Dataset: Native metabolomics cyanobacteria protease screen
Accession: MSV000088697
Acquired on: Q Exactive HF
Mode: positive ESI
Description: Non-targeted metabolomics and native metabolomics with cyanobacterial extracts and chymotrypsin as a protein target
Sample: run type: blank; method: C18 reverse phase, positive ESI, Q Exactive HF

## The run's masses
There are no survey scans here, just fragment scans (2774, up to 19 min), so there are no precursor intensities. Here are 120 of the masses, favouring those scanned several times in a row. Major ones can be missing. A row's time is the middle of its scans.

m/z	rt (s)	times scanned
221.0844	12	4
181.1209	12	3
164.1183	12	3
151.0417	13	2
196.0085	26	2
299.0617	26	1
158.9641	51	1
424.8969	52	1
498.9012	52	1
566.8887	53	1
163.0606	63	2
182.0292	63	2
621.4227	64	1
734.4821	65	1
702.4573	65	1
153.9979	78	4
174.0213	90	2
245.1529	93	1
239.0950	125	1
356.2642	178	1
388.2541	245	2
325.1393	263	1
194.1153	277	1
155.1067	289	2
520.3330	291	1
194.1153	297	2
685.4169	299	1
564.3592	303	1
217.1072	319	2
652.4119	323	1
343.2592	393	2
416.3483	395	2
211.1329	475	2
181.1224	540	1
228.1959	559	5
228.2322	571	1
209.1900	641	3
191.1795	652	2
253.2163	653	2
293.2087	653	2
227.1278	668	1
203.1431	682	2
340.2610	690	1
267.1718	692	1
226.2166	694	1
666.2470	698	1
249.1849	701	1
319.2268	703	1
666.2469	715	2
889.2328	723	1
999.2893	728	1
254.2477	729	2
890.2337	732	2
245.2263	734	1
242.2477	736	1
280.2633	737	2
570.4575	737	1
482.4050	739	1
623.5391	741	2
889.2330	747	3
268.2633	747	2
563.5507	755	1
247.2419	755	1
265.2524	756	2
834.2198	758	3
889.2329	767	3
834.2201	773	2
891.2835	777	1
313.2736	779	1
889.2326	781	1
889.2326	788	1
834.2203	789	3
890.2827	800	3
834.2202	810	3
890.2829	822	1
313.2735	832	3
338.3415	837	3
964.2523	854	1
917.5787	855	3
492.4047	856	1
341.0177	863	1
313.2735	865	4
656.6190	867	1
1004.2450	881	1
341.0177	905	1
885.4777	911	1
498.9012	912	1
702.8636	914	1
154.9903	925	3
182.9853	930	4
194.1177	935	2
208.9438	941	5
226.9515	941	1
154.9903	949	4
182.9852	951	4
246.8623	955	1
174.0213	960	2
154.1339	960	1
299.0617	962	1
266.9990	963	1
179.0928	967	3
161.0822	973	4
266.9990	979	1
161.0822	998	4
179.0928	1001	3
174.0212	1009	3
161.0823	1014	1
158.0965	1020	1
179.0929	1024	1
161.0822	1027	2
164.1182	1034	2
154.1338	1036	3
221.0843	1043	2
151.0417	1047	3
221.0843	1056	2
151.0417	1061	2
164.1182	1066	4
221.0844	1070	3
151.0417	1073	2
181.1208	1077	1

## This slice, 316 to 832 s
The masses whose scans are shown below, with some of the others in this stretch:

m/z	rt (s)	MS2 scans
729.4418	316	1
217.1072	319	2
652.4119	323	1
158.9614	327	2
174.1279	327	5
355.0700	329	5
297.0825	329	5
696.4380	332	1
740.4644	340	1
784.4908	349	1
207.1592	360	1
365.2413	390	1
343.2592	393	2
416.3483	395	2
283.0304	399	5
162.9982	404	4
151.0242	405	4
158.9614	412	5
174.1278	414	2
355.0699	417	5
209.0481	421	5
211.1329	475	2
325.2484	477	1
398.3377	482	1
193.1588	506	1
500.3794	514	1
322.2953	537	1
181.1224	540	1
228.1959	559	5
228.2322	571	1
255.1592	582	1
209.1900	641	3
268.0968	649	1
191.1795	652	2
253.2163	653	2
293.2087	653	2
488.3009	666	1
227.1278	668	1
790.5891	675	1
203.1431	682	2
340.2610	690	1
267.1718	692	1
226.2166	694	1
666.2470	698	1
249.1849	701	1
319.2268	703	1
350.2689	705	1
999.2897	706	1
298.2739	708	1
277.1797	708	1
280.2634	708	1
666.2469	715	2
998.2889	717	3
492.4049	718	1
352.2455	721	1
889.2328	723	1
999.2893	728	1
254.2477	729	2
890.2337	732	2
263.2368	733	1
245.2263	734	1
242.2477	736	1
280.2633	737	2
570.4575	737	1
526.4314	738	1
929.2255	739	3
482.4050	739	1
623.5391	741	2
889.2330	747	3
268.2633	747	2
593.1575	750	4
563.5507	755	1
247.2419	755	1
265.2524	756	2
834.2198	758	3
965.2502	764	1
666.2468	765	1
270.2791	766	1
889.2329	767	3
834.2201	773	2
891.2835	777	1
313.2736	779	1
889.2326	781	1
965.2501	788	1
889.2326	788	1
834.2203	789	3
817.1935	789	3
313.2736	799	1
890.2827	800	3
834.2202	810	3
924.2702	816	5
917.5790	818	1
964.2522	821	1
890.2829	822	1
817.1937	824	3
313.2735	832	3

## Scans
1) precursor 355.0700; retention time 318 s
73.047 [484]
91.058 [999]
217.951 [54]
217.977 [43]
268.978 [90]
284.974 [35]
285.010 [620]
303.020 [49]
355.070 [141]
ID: Reads as siloxane background ion. Estimated probability 0.95.

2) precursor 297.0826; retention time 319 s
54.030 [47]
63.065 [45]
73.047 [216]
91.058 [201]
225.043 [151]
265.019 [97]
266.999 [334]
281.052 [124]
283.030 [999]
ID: Probably not a sample metabolite as such: iron adduct ion, FeC10H25O4S+. Estimated probability 0.68.

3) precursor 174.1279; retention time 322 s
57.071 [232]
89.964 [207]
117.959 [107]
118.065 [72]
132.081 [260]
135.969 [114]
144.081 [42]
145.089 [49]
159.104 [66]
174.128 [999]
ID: Tentatively 2,2,4-Trimethyl-1,2-dihydroquinoline, CC1=CC(C)(C)Nc2ccccc21 (C12H15N, [M+H]+). Estimated probability 0.64.
Ranked candidates for C12H15N [M+H]+: 2,2,4-Trimethyl-1,2-dihydroquinoline, CC1=CC(C)(C)Nc2ccccc21, p=64% | 3-tert-butyl-1H-indole, CC(C)(C)c1c[nH]c2ccccc12, p=6% | 2-tert-butyl-3H-indole, CC(C)(C)C1=Nc2ccccc2C1, p=4% | not listed, p=26%
Peaks: 57.071 C4H9+ | 118.065 C8H8N+ | 132.081 C9H10N+ | 144.081 C10H10N+ | 145.089 C10H11N+• | 159.104 C11H13N+• | 174.128 C12H16N+ precursor

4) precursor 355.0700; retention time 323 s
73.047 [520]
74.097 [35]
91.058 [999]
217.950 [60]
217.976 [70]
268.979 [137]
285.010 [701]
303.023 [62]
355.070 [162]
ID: Reads as siloxane background ion. Estimated probability 0.95.

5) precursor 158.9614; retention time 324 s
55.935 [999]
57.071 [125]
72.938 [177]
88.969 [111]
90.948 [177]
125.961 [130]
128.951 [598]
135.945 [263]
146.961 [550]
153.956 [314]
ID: Reads as salt cluster ion. Estimated probability 0.80.

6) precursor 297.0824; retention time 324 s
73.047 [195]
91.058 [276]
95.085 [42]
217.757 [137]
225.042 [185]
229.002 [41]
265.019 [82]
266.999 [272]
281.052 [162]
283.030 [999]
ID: Probably not a sample metabolite as such: iron adduct ion, FeC10H25O4S+. Estimated probability 0.68.

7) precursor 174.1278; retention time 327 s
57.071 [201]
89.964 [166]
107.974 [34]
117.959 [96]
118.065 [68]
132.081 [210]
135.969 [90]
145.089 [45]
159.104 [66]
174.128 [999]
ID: Tentatively 2,2,4-Trimethyl-1,2-dihydroquinoline, CC1=CC(C)(C)Nc2ccccc21 (C12H15N, [M+H]+). Estimated probability 0.65.
Ranked candidates for C12H15N [M+H]+: 2,2,4-Trimethyl-1,2-dihydroquinoline, CC1=CC(C)(C)Nc2ccccc21, p=65% | 3-tert-butyl-1H-indole, CC(C)(C)c1c[nH]c2ccccc12, p=6% | 2-tert-butyl-3H-indole, CC(C)(C)C1=Nc2ccccc2C1, p=4% | not listed, p=25%
Peaks: 57.071 C4H9+ | 118.065 C8H8N+ | 132.081 C9H10N+ | 145.089 C10H11N+• | 159.104 C11H13N+• | 174.128 C12H16N+ precursor

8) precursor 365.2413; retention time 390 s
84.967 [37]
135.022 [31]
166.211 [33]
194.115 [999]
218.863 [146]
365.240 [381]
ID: Ion formula probably C18H34N2NaO4+. Estimated probability 0.88.
Peaks: 194.115 C9H17NNaO2+ | 365.240 C18H34N2NaO4+ precursor

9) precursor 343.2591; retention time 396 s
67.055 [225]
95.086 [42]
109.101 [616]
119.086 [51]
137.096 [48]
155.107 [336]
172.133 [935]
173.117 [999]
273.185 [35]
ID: Ion formula probably C18H35N2O4+. Estimated probability 0.83.
Peaks: 67.055 C5H7+ | 95.086 C7H11+ | 109.101 C8H13+ | 119.086 C9H11+ | 137.096 C9H13O+ | 155.107 C9H15O2+ | 172.133 C9H18NO2+ | 173.117 C9H17O3+

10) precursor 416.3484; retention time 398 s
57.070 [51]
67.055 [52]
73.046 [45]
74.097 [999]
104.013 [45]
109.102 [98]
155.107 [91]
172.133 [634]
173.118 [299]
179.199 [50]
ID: Ranked ion formulas (unconfirmed): C22H46N3O4+, score 0.84. The first would be C22H45N3O4 as [M+H]+. Under C22H46N3O4+: assigned product ions: 173.118 C9H17O3+, 172.133 C9H18NO2+, 155.107 C9H15O2+, 109.102 C8H13+, 74.097 C4H12N+, 67.055 C5H7+, 57.070 C4H9+.

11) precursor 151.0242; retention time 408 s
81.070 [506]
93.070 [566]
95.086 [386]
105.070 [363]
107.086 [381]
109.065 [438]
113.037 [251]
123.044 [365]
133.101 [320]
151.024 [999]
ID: Ion formula probably C4H7O6+. May be an in-source fragment. Much of the strong signal is not assigned to this ion.

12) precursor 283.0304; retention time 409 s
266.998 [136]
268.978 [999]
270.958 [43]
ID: Reads as inorganic or metal-containing ion. Estimated probability 0.80.

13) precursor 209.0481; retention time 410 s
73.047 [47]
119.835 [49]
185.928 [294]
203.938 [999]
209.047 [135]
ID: Reads as inorganic or metal-containing ion. A better scan would help confirm this. Estimated probability 0.78.

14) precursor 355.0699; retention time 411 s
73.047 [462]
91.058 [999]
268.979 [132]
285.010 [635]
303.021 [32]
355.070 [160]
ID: Reads as siloxane background ion. Estimated probability 0.95.

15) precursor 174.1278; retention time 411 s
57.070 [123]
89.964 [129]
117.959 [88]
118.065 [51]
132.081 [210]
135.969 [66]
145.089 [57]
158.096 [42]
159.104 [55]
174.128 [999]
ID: Tentatively 2,2,4-Trimethyl-1,2-dihydroquinoline, CC1=CC(C)(C)Nc2ccccc21 (C12H15N, [M+H]+). Estimated probability 0.64.
Ranked candidates for C12H15N [M+H]+: 2,2,4-Trimethyl-1,2-dihydroquinoline, CC1=CC(C)(C)Nc2ccccc21, p=64% | 3-tert-butyl-1H-indole, CC(C)(C)c1c[nH]c2ccccc12, p=6% | 2-tert-butyl-3H-indole, CC(C)(C)C1=Nc2ccccc2C1, p=4% | not listed, p=26%
Peaks: 57.070 C4H9+ | 118.065 C8H8N+ | 132.081 C9H10N+ | 145.089 C10H11N+• | 159.104 C11H13N+• | 174.128 C12H16N+ precursor

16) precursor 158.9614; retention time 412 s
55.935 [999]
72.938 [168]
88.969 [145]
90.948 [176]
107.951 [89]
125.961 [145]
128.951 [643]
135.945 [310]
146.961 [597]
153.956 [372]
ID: Reads as salt cluster ion. Estimated probability 0.80.

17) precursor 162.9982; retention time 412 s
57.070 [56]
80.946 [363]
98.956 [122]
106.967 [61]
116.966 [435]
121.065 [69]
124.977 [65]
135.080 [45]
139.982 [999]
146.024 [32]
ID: Reads as inorganic or metal-containing ion. Estimated probability 0.80.

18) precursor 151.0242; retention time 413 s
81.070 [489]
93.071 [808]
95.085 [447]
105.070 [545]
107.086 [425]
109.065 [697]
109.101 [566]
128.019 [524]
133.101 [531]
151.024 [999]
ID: Ion formula probably C4H7O6+. May be an in-source fragment. Much of the strong signal is not assigned to this ion.

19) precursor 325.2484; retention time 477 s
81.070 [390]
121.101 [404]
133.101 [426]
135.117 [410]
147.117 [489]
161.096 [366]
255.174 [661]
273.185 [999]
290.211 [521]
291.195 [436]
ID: Precursor loses H2O + NH3 to 290.211. By mass alone: 147.117 C11H15+, 135.117 C10H15+, 133.101 C10H13+, 121.101 C9H13+, 81.070 C6H9+.

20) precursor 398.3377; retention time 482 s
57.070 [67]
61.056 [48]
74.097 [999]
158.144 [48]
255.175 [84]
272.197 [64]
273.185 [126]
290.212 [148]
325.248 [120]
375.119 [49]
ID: Ranked ion formulas (unconfirmed): C22H44N3O3+, score 0.28. By mass alone: 74.097 C4H12N+, 57.070 C4H9+.

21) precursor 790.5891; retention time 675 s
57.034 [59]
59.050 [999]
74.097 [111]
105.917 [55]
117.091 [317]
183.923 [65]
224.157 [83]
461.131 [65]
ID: [M+NH4]+ of C39H80O14, probably CC(O)COC(C)COC(C)COC(C)COC(C)COC(C)COC(C)COC(C)COC(C)COC(C)COC(C)COC(C)COC(C)CO. Estimated probability 0.74. Likely class: Organooxygen compounds.
Ranked candidates for C39H80O14 [M+NH4]+: CC(O)COC(C)COC(C)COC(C)COC(C)COC(C)COC(C)COC(C)COC(C)COC(C)COC(C)COC(C)COC(C)CO, p=74% | not listed, p=26%
Peaks: 57.034 C3H5O+ | 59.050 C3H7O+ | 117.091 C6H13O2+

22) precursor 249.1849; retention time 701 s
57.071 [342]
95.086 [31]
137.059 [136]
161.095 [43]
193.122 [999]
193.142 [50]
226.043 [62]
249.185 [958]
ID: [M+H]+ of C16H24O2, probably 3',5'-Bis(tert-butyl)-4'-hydroxyacetophenone, CC(=O)c1cc(C(C)(C)C)c(O)c(C(C)(C)C)c1. Estimated probability 0.75.
Ranked candidates for C16H24O2 [M+H]+: 3',5'-Bis(tert-butyl)-4'-hydroxyacetophenone, CC(=O)c1cc(C(C)(C)C)c(O)c(C(C)(C)C)c1, p=75% | 1-(3,5-ditert-butyl-2-hydroxyphenyl)ethanone, CC(=O)c1cc(C(C)(C)C)cc(C(C)(C)C)c1O, p=3% | 7-tert-butyl-2,2,8-trimethyl-3,4-dihydrochromen-6-ol, Cc1c2c(cc(O)c1C(C)(C)C)CCC(C)(C)O2, p=3% | not listed, p=19%
Peaks: 57.071 C4H9+ from *C(C)(C)C | 137.059 C8H9O2+ | 193.122 C12H17O2+ from *c1cc(C(C)=O)cc(C(C)(C)C)c1O | 249.185 C16H25O2+ precursor

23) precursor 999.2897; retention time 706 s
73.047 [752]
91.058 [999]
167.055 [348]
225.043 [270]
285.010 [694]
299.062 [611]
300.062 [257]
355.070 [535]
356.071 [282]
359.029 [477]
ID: Reads as siloxane background ion. Estimated probability 0.95.

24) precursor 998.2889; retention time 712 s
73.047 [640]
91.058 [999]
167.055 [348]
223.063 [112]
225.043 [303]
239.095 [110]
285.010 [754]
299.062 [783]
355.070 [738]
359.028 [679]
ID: Reads as siloxane background ion. Estimated probability 0.95.

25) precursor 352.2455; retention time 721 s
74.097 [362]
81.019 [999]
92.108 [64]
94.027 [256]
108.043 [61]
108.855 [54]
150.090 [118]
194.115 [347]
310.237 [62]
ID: Ion C18H35NNaO4+, likely [M+Na]+ of C18H35NO4; structure open. Estimated probability 0.74.
Ranked candidates for C18H35NO4 [M+Na]+: CCCCCCCCC1OOC(CCCCCCCC(N)=O)O1 (in silico), p=19% | not listed, p=81%
Peaks: 74.097 C4H12N+ | 94.027 C3H5NNaO+ | 108.043 C4H7NNaO+ | 150.090 C7H13NNaO+ | 194.115 C9H17NNaO2+ | 310.237 C16H33NNaO3+

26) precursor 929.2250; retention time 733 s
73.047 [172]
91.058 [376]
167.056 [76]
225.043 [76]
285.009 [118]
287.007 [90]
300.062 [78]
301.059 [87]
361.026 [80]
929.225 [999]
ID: No confident match or formula.

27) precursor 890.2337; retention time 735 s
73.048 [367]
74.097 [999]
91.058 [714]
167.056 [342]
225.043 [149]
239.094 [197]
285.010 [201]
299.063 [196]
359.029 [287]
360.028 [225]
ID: Reads as siloxane background ion. Estimated probability 0.95.

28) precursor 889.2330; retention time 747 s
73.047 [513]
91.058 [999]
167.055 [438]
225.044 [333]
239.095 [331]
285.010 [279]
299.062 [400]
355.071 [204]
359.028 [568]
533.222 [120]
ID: Reads as siloxane background ion. Estimated probability 0.95.

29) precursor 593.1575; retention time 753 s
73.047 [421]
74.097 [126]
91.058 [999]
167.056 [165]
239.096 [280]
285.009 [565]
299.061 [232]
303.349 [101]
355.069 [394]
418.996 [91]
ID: Reads as siloxane background ion. Estimated probability 0.95.

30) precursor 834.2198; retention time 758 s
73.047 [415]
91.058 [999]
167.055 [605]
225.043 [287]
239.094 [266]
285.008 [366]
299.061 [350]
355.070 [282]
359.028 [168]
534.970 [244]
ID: Reads as siloxane background ion. Estimated probability 0.95.

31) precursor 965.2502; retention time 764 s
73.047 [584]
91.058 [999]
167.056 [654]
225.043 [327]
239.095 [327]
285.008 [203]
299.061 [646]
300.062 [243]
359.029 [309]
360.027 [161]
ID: Reads as siloxane background ion. Estimated probability 0.95.

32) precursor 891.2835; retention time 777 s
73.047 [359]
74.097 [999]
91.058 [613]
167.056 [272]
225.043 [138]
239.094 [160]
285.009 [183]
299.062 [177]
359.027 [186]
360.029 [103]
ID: Reads as siloxane background ion. Estimated probability 0.95.

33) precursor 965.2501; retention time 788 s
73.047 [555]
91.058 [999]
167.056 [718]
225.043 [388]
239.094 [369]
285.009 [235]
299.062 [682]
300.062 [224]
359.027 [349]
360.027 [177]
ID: Reads as siloxane background ion. Estimated probability 0.95.

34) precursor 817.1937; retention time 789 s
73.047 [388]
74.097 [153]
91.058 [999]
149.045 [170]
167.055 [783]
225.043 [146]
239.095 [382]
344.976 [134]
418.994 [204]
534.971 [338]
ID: Reads as siloxane background ion. Estimated probability 0.95.

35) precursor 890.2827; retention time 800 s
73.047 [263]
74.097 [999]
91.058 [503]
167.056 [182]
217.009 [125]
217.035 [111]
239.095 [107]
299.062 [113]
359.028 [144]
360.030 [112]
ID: By mass alone: 74.097 C4H12N+.

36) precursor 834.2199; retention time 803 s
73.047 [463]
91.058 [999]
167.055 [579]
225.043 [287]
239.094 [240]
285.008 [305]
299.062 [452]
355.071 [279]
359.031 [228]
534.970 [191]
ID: Reads as siloxane background ion. Estimated probability 0.95.

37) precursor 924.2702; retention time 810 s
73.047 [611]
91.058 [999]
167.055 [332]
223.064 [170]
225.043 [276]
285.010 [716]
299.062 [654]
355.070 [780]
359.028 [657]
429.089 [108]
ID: Reads as siloxane background ion. Estimated probability 0.95.

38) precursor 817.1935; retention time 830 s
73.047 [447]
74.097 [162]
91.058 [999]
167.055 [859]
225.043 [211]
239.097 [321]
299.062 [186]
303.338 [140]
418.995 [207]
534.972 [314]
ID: Reads as siloxane background ion. Estimated probability 0.95.

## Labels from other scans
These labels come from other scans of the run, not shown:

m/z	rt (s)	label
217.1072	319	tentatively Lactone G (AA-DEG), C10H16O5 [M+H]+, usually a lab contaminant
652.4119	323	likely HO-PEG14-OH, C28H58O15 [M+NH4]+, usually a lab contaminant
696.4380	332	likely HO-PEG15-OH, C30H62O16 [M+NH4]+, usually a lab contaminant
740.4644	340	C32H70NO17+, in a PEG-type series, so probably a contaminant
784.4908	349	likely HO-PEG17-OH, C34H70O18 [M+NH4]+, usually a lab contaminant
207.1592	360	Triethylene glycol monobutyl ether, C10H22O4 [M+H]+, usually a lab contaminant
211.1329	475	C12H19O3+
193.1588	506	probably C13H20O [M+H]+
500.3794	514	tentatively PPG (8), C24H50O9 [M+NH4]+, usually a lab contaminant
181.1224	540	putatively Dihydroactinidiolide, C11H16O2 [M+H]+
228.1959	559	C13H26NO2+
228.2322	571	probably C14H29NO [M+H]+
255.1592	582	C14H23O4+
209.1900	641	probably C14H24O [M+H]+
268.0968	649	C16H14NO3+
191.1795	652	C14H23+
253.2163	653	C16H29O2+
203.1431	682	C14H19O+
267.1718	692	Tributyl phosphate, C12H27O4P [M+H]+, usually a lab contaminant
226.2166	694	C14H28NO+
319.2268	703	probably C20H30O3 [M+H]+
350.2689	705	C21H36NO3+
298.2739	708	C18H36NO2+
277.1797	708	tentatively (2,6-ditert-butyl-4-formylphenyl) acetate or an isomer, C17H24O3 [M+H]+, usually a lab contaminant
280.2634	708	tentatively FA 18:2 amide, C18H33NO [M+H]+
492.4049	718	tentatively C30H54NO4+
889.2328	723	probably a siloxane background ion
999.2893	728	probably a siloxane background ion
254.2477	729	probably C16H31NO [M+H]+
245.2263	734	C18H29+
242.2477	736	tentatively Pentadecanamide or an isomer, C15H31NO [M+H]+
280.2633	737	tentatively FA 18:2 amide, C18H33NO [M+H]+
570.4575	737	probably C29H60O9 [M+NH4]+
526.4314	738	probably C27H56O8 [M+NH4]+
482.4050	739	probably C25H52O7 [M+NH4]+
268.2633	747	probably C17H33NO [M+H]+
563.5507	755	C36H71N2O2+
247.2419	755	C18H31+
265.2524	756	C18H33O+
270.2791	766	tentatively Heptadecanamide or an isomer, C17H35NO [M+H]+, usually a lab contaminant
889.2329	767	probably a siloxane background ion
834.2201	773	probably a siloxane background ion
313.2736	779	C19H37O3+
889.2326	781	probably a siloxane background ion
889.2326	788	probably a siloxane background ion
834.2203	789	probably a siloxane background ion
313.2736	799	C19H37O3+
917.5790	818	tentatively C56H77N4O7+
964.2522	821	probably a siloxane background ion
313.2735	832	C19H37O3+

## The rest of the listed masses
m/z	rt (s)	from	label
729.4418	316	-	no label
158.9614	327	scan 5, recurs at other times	probably a salt cluster ion (perhaps background, or a peak's tail)
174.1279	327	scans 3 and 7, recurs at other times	tentatively 2,2,4-Trimethyl-1,2-dihydroquinoline, C12H15N [M+H]+, usually a lab contaminant (perhaps background, or a peak's tail)
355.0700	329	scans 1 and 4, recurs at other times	probably a siloxane background ion (perhaps background, or a peak's tail)
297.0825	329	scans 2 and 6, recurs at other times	probably an iron adduct ion (perhaps background, or a peak's tail)
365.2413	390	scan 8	tentatively C18H34N2NaO4+
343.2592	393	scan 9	tentatively C18H35N2O4+
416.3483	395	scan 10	no label
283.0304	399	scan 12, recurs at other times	probably an inorganic or metal-containing ion (perhaps background, or a peak's tail)
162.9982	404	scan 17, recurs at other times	probably an inorganic or metal-containing ion (perhaps background, or a peak's tail)
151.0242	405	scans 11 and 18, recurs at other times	tentatively C4H7O6+ (the spectrum may be mixed) (perhaps background, or a peak's tail)
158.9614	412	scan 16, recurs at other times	probably a salt cluster ion (perhaps background, or a peak's tail)
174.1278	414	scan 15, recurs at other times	tentatively 2,2,4-Trimethyl-1,2-dihydroquinoline, C12H15N [M+H]+, usually a lab contaminant (perhaps background, or a peak's tail)
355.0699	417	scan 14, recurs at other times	probably a siloxane background ion (perhaps background, or a peak's tail)
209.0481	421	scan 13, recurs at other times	probably an inorganic or metal-containing ion (perhaps background, or a peak's tail)
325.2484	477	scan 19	no label
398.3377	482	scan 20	no label
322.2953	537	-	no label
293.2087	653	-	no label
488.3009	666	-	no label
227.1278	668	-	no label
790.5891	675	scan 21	likely CC(O)COC(C)COC(C)COC(C)COC(C)COC(C)COC(C)COC(C)COC(C)COC(C)COC(C)COC(C)COC(C)CO, C39H80O14 [M+NH4]+, usually a lab contaminant
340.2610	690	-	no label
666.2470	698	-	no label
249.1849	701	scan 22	likely 3',5'-Bis(tert-butyl)-4'-hydroxyacetophenone, C16H24O2 [M+H]+, usually a lab contaminant
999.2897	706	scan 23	probably a siloxane background ion
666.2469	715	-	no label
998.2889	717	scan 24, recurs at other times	probably a siloxane background ion (perhaps background, or a peak's tail)
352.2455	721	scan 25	probably C18H35NO4 [M+Na]+
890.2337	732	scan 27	probably a siloxane background ion
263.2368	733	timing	probably [M+H-NH3]+ of the molecule that gives 280.2633 (tentatively FA 18:2 amide)
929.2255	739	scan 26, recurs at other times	no label (perhaps background, or a peak's tail)
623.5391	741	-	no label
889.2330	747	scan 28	probably a siloxane background ion
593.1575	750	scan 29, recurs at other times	probably a siloxane background ion (perhaps background, or a peak's tail)
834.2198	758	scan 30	probably a siloxane background ion
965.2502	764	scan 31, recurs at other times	probably a siloxane background ion (perhaps background, or a peak's tail)
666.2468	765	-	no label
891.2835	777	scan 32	probably a siloxane background ion
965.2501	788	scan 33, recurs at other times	probably a siloxane background ion (perhaps background, or a peak's tail)
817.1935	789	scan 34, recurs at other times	probably a siloxane background ion (perhaps background, or a peak's tail)
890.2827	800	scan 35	no label
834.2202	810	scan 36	probably a siloxane background ion
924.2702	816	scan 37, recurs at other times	probably a siloxane background ion (perhaps background, or a peak's tail)
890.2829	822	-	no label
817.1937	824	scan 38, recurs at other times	probably a siloxane background ion (perhaps background, or a peak's tail)

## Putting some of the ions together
- At 737 s, 2 masses probably come from one molecule, tentatively FA 18:2 amide (C18H33NO): 280.2633 [M+H]+ and 263.2368 [M+H-NH3]+.